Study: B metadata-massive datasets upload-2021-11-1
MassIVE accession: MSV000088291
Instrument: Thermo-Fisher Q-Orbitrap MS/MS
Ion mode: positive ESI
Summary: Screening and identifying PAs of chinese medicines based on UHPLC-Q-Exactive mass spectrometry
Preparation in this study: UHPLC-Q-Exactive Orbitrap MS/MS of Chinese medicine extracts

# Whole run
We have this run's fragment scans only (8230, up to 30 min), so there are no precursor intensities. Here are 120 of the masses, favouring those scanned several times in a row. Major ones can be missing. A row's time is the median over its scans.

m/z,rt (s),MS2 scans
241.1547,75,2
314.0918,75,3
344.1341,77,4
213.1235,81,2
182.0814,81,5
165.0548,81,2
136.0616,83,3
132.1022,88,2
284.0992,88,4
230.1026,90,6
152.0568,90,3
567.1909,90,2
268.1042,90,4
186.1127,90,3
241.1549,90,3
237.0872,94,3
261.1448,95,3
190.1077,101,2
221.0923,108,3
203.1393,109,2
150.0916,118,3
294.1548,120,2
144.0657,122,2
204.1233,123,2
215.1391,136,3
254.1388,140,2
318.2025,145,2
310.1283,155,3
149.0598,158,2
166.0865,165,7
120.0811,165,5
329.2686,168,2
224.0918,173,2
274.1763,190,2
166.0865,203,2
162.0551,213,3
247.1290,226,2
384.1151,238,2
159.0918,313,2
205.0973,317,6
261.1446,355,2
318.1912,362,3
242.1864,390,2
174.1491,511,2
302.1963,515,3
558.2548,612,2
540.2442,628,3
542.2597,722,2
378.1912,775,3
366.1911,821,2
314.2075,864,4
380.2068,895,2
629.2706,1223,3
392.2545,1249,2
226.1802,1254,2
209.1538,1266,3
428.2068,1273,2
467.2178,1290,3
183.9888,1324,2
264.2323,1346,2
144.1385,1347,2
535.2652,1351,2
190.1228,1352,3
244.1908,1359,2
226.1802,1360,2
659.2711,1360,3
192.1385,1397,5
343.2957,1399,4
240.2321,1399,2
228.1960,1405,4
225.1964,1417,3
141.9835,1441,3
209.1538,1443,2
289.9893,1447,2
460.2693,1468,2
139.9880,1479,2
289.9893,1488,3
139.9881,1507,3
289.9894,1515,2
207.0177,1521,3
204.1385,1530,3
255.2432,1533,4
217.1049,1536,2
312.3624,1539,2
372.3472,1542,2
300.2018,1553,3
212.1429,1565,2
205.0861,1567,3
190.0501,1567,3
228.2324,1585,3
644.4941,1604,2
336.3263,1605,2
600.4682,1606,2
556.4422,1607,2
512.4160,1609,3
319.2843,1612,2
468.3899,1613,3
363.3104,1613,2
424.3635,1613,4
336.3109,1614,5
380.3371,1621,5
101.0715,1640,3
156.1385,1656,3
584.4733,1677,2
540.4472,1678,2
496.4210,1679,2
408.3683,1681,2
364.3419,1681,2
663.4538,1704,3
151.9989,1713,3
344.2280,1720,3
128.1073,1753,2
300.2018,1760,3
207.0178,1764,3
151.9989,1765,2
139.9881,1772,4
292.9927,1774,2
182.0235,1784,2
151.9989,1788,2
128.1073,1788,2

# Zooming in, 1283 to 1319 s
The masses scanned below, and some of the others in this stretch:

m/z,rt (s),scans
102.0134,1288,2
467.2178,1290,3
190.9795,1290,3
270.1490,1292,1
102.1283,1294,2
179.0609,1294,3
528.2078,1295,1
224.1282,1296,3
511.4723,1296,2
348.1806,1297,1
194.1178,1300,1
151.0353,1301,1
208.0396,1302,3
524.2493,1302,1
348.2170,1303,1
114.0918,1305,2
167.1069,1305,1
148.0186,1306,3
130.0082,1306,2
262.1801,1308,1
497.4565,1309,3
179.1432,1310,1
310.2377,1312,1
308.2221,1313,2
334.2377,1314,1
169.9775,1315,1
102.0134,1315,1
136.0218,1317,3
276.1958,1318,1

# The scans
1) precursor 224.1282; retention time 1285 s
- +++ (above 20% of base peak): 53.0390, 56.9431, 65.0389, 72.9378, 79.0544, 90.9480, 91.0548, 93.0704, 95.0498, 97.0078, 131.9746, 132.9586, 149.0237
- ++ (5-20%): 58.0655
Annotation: The ion is C12H18NO3+. Confidence 0.97.
Fragment ions:
- 95.0498 = C6H7O+
- 93.0704 = C7H9+
- 91.0548 = C7H7+
- 79.0544 = C6H7+
- 65.0389 = C5H5+
- 58.0655 = C3H8N+
- 53.0390 = C4H5+

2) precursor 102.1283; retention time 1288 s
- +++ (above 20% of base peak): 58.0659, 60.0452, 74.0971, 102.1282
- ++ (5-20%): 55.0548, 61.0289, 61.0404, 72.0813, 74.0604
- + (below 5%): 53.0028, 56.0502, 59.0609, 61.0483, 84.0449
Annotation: Neutral losses: C2H4 to 74.0971. Low-mass fragments fit 72.0813 C4H10N+. No formula scored well. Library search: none.

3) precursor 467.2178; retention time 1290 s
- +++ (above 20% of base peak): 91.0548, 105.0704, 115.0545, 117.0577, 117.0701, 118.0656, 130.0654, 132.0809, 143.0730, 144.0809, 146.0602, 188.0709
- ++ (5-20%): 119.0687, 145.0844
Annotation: Ranked ion formulas (unconfirmed): C26H31N2O6+ 0.86. If right, neutral C26H30N2O6, [M+H]+. If C26H31N2O6+: peaks explained: 188.0709 C11H10NO2+, 146.0602 C9H8NO+, 144.0809 C10H10N+, 132.0809 C9H10N+, 130.0654 C9H8N+, 118.0656 C8H8N+, 117.0701 C9H9+, 115.0545 C9H7+, 105.0704 C8H9+, 91.0548 C7H7+. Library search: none.

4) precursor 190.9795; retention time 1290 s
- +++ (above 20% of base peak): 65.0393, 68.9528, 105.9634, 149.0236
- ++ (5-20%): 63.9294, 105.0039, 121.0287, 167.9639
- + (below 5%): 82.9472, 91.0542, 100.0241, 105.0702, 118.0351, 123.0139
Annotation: Likely calcium adduct ion: CaC3H7N2O3S+. Confidence 0.53.

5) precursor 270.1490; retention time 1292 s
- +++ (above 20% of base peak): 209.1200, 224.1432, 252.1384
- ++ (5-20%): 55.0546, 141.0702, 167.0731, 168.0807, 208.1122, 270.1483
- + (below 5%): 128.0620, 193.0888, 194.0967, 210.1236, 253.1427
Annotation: Ion C17H20NO2+, likely [M+H]+ of C17H19NO2; structure open. Confidence 0.96.
Fragment ions:
- 270.1483 = precursor
- 252.1384 = C17H18NO+ (H2O lost)
- 224.1432 = C16H18N+ (CH2O2 lost)
- 209.1200 = C15H15N+•
- 208.1122 = C15H14N+ (C2H6O2 lost)
- 194.0967 = C14H12N+ (C3H8O2 lost)
- 168.0807 = C12H10N+
- 141.0702 = C11H9+
- 55.0546 = C4H7+

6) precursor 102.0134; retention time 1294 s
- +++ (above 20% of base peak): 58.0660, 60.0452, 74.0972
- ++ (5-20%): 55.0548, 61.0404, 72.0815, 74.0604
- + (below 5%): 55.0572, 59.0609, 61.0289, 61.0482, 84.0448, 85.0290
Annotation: No formula scored well. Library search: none.

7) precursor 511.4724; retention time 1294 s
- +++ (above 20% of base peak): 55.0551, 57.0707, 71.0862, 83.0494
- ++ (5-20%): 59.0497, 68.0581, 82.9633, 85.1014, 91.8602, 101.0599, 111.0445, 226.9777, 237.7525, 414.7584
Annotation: Tentative composition C32H63O4+. Confidence 0.75. Likely class: Fatty Acyls.
Fragment ions:
- 111.0445 = C6H7O2+
- 101.0599 = C5H9O2+
- 85.1014 = C6H13+
- 83.0494 = C5H7O+
- 71.0862 = C5H11+
- 59.0497 = C3H7O+
- 57.0707 = C4H9+
- 55.0551 = C4H7+

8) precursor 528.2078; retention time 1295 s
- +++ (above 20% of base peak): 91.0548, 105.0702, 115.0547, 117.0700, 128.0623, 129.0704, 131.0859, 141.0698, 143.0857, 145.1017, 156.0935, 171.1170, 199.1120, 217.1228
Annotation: Ion C24H34NO12+, likely [M+NH4]+ of C24H30O12; structure open. Confidence 0.99.
Chance of each structure for C24H30O12 [M+NH4]+:
- C=C1C(=O)OC2C=C(C)CCC=C(C(=O)OC3OC(COC(=O)CC(=O)O)C(O)C(O)C3O)CCC12 (in silico) 0.10
- something else 0.90
Fragment ions:
- 217.1228 = C14H17O2+
- 199.1120 = C14H15O+
- 171.1170 = C13H15+
- 156.0935 = C12H12+•
- 145.1017 = C11H13+
- 143.0857 = C11H11+
- 141.0698 = C11H9+
- 131.0859 = C10H11+
- 129.0704 = C10H9+
- 128.0623 = C10H8+•
- 117.0700 = C9H9+
- 115.0547 = C9H7+
- 105.0702 = C8H9+
- 91.0548 = C7H7+

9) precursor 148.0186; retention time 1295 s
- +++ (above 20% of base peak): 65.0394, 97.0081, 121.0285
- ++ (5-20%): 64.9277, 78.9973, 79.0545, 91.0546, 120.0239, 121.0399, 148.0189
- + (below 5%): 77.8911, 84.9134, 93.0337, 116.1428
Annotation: Tentative composition C11H2N+. Possibly formed in the source. Some main peaks are unassigned, so the spectrum may be mixed.

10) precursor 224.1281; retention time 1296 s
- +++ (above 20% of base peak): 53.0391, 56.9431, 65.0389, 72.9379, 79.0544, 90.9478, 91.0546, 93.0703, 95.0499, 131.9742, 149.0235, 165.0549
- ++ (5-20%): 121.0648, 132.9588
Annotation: The ion is C12H18NO3+. Confidence 0.97.
Fragment ions:
- 165.0549 = C9H9O3+ (C3H9N lost)
- 121.0648 = C8H9O+
- 95.0499 = C6H7O+
- 93.0703 = C7H9+
- 91.0546 = C7H7+
- 79.0544 = C6H7+
- 65.0389 = C5H5+
- 53.0391 = C4H5+

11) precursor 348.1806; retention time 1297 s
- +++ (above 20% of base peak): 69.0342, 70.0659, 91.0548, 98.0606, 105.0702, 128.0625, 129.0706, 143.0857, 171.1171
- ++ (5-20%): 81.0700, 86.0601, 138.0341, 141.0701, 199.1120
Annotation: Ion C19H26NO5+, likely [M+H]+ of C19H25NO5; structure open. Confidence 0.84.
Fragment ions:
- 199.1120 = C14H15O+
- 171.1171 = C13H15+
- 143.0857 = C11H11+
- 141.0701 = C11H9+
- 129.0706 = C10H9+
- 128.0625 = C10H8+•
- 105.0702 = C8H9+
- 98.0606 = C5H8NO+
- 91.0548 = C7H7+
- 86.0601 = C4H8NO+
- 81.0700 = C6H9+
- 70.0659 = C4H8N+
- 69.0342 = C4H5O+

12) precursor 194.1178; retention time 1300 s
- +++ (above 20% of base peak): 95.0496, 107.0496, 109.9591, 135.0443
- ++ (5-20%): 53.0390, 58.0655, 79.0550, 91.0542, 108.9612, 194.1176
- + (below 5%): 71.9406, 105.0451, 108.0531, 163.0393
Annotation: The ion is C11H16NO2+. Confidence 0.99.
Chance of each structure for C11H16NO2 [M]+:
- (4-carboxyphenyl)methyl-trimethylazanium, C[N+](C)(C)Cc1ccc(C(=O)O)cc1 0.29
- C[N+](C)(C)CC(=O)c1ccc(O)cc1 (in silico) 0.07
- something else 0.64
Fragment ions:
- 194.1176 = precursor
- 135.0443 = C8H7O2+ (C3H9N lost)
- 107.0496 = C7H7O+ (C4H9NO lost)
- 95.0496 = C6H7O+ (C5H9NO lost)
- 91.0542 = C7H7+
- 79.0550 = C6H7+
- 58.0655 = C3H8N+
- 53.0390 = C4H5+

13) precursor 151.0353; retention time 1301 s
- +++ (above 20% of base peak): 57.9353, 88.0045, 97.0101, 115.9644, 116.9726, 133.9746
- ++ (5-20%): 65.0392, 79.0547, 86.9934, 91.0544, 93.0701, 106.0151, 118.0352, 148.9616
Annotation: Neutral losses: CH3NO to 106.0151. Low-mass fragments fit 79.0547 C6H7+, 65.0392 C5H5+. No formula scored well. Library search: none.

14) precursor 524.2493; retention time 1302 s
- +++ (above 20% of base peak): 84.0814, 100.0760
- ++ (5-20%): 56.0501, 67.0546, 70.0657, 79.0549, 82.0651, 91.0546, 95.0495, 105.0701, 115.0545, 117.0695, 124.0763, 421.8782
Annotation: Ranked ion formulas (unconfirmed): C26H38NO10+ 0.81. If C26H38NO10+: fragments: 117.0695 C9H9+, 115.0545 C9H7+, 105.0701 C8H9+, 95.0495 C6H7O+, 91.0546 C7H7+, 79.0549 C6H7+, 67.0546 C5H7+. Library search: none.

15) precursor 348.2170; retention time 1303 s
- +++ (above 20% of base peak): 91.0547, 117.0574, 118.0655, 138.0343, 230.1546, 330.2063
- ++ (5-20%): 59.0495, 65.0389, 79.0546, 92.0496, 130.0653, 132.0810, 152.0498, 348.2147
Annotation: Ion C20H30NO4+, likely [M+H]+ of C20H29NO4; structure open. Confidence 0.70.
Fragment ions:
- 348.2147 = precursor
- 330.2063 = C20H28NO3+ (H2O lost)
- 230.1546 = C15H20NO+
- 152.0498 = C11H6N+
- 132.0810 = C9H10N+
- 130.0653 = C9H8N+
- 118.0655 = C8H8N+
- 117.0574 = C8H7N+•
- 92.0496 = C6H6N+
- 91.0547 = C7H7+
- 79.0546 = C6H7+
- 65.0389 = C5H5+
- 59.0495 = C3H7O+

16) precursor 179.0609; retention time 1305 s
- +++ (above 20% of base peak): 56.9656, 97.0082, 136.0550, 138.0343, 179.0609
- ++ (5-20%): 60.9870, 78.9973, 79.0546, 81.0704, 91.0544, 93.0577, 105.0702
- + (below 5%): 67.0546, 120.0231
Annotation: Neutral losses: HNCO to 136.0550. Low-mass fragments fit 105.0702 C8H9+, 91.0544 C7H7+, 79.0546 C6H7+. No formula scored well. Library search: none.

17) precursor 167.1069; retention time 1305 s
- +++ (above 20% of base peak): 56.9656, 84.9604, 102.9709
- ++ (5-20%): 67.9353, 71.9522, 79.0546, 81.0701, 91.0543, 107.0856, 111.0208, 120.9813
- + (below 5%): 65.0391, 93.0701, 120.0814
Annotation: Tentative composition C10H15O2+. This ion alone may not settle the call. Some main peaks are unassigned, so the spectrum may be mixed.

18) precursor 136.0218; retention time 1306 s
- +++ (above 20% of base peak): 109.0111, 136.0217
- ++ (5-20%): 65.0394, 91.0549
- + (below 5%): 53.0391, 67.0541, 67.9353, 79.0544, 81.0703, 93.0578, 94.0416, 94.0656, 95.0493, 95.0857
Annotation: The ion is C7H6NS+. Confidence 1.00. Likely class: Benzothiazoles.
Fragment ions:
- 136.0217 = precursor
- 109.0111 = C6H5S+ (HCN lost)
- 65.0394 = C5H5+ (C2HNS lost)

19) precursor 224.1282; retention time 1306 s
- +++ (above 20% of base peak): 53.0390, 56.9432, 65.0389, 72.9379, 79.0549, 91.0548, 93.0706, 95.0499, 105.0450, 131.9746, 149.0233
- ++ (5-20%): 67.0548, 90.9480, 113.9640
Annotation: The ion is C12H18NO3+. Confidence 0.97.
Fragment ions:
- 95.0499 = C6H7O+
- 93.0706 = C7H9+
- 91.0548 = C7H7+
- 79.0549 = C6H7+
- 67.0548 = C5H7+
- 65.0389 = C5H5+
- 53.0390 = C4H5+

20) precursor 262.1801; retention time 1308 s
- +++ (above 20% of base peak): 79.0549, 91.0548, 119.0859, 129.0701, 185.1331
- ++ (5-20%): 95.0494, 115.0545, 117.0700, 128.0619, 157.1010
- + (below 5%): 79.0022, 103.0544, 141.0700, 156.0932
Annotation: The ion is C16H24NO2+. Confidence 0.99.
Fragment ions:
- 185.1331 = C14H17+ (C2H7NO2 lost)
- 157.1010 = C12H13+
- 141.0700 = C11H9+
- 129.0701 = C10H9+
- 119.0859 = C9H11+
- 117.0700 = C9H9+
- 115.0545 = C9H7+
- 103.0544 = C8H7+
- 95.0494 = C6H7O+
- 91.0548 = C7H7+
- 79.0549 = C6H7+

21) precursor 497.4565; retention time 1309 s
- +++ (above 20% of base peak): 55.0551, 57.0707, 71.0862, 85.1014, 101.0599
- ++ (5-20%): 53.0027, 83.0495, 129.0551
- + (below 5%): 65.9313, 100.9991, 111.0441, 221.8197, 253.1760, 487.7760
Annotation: Tentative composition C31H61O4+. Confidence 0.81. Likely class: Fatty Acyls.
Fragment ions:
- 129.0551 = C6H9O3+
- 111.0441 = C6H7O2+
- 101.0599 = C5H9O2+
- 85.1014 = C6H13+
- 83.0495 = C5H7O+
- 71.0862 = C5H11+
- 57.0707 = C4H9+
- 55.0551 = C4H7+
- 53.0027 = C3HO+

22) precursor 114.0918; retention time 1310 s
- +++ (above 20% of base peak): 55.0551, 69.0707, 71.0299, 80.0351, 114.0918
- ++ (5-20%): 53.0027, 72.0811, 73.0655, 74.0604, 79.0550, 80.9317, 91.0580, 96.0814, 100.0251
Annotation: The ion is C6H12NO+.

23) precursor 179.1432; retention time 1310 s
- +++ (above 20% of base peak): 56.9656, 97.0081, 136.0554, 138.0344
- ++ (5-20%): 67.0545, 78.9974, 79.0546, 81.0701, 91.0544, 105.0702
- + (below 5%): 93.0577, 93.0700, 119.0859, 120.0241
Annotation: Tentative composition C12H19O+. Some main peaks are unassigned, so the spectrum may be mixed.

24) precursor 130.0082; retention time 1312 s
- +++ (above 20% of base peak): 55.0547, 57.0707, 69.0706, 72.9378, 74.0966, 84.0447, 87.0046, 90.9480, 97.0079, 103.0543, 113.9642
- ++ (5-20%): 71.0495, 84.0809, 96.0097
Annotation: No formula scored well. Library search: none.

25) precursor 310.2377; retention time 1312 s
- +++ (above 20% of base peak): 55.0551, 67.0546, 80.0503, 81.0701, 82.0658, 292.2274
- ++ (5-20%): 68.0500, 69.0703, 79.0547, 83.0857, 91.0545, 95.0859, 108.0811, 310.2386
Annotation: The ion is C18H32NO3+. Confidence 0.99.
Fragment ions:
- 310.2386 = precursor
- 292.2274 = C18H30NO2+ (H2O lost)
- 108.0811 = C7H10N+
- 95.0859 = C7H11+
- 91.0545 = C7H7+
- 83.0857 = C6H11+
- 82.0658 = C5H8N+
- 81.0701 = C6H9+
- 80.0503 = C5H6N+
- 79.0547 = C6H7+
- 69.0703 = C5H9+
- 68.0500 = C4H6N+
- 67.0546 = C5H7+
- 55.0551 = C4H7+

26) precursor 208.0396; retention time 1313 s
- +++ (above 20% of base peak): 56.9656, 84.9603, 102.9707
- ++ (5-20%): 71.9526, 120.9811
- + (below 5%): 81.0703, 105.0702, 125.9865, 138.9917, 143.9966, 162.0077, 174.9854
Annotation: Reads as inorganic or metal-containing ion. Confidence 0.80.

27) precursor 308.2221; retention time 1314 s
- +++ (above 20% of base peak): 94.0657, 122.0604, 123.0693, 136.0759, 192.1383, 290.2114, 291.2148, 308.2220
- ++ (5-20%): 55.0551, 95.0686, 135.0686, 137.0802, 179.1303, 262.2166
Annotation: Ion C18H30NO3+, likely [M+H]+ of C18H29NO3; structure open. Confidence 0.96. Likely class: Pyridines and derivatives.
Chance of each structure for C18H29NO3 [M+H]+:
- 1-hydroxy-12-(5-hydroxy-6-methylpyridin-2-yl)dodecan-6-one, Cc1nc(CCCCCCC(=O)CCCCCO)ccc1O 0.25
- Cc1ccc(O)c(CCCCCCCCCCCC(=O)O)n1 (in silico) 0.05
- something else 0.70
Fragment ions:
- 308.2220 = precursor
- 290.2114 = C18H28NO2+ (H2O lost)
- 262.2166 = C17H28NO+ (CH2O2 lost)
- 192.1383 = C12H18NO+
- 179.1303 = C11H17NO+•
- 136.0759 = C8H10NO+
- 135.0686 = C8H9NO+•
- 122.0604 = C7H8NO+
- 94.0657 = C6H8N+
- 55.0551 = C4H7+

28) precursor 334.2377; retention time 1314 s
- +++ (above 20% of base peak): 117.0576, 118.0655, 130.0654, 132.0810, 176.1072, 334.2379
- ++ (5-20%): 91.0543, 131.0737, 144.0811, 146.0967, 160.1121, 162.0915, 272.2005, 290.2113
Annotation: Ion C20H32NO3+, likely [M+H]+ of C20H31NO3; structure open. Confidence 0.74.
Fragment ions:
- 334.2379 = precursor
- 290.2113 = C18H28NO2+ (C2H4O lost)
- 176.1072 = C11H14NO+
- 162.0915 = C10H12NO+
- 160.1121 = C11H14N+
- 146.0967 = C10H12N+
- 144.0811 = C10H10N+
- 132.0810 = C9H10N+
- 131.0737 = C9H9N+•
- 130.0654 = C9H8N+
- 118.0655 = C8H8N+
- 117.0576 = C8H7N+•
- 91.0543 = C7H7+

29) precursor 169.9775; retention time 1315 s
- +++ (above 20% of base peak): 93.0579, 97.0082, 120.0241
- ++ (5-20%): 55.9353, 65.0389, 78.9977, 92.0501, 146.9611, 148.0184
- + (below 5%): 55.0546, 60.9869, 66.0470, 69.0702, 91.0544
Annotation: No formula scored well. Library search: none.

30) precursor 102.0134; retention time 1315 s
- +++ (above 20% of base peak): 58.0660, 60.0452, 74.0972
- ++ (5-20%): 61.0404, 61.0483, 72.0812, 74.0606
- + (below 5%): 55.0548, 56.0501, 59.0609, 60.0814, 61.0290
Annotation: No formula scored well. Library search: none.

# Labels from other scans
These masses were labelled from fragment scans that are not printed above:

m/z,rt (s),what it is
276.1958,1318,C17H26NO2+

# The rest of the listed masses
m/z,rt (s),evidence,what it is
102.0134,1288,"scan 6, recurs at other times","unknown (perhaps background, or a peak's tail)"
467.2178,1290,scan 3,unknown
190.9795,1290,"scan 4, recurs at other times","probably a calcium adduct ion (perhaps background, or a peak's tail)"
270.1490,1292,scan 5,probably C17H19NO2 [M+H]+
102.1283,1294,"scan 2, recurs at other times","unknown (perhaps background, or a peak's tail)"
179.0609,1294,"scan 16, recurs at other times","unknown (perhaps background, or a peak's tail)"
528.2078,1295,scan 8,probably C24H30O12 [M+NH4]+
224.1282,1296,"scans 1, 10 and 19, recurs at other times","C12H18NO3+ (perhaps background, or a peak's tail)"
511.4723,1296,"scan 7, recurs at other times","tentatively C32H63O4+ (perhaps background, or a peak's tail)"
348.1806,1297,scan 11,probably C19H25NO5 [M+H]+
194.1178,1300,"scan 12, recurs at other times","C11H16NO2+ (perhaps background, or a peak's tail)"
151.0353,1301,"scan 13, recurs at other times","unknown (perhaps background, or a peak's tail)"
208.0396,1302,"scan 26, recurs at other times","probably an inorganic or metal-containing ion (perhaps background, or a peak's tail)"
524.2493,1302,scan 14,unknown
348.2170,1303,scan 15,probably C20H29NO4 [M+H]+
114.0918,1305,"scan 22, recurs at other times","probably C6H12NO+ (perhaps background, or a peak's tail)"
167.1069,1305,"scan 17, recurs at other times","tentatively C10H15O2+ (the spectrum may be mixed) (perhaps background, or a peak's tail)"
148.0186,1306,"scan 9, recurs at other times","tentatively C11H2N+ (the spectrum may be mixed) (perhaps background, or a peak's tail)"
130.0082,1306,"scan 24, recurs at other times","unknown (perhaps background, or a peak's tail)"
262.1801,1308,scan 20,C16H24NO2+
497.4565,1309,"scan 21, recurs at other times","tentatively C31H61O4+ (perhaps background, or a peak's tail)"
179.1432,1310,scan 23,tentatively C12H19O+ (the spectrum may be mixed)
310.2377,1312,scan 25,C18H32NO3+
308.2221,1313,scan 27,probably C18H29NO3 [M+H]+
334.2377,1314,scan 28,probably C20H31NO3 [M+H]+
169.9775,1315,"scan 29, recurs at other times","unknown (perhaps background, or a peak's tail)"
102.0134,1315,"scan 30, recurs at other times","unknown (perhaps background, or a peak's tail)"
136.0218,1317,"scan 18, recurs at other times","C7H6NS+ (perhaps background, or a peak's tail)"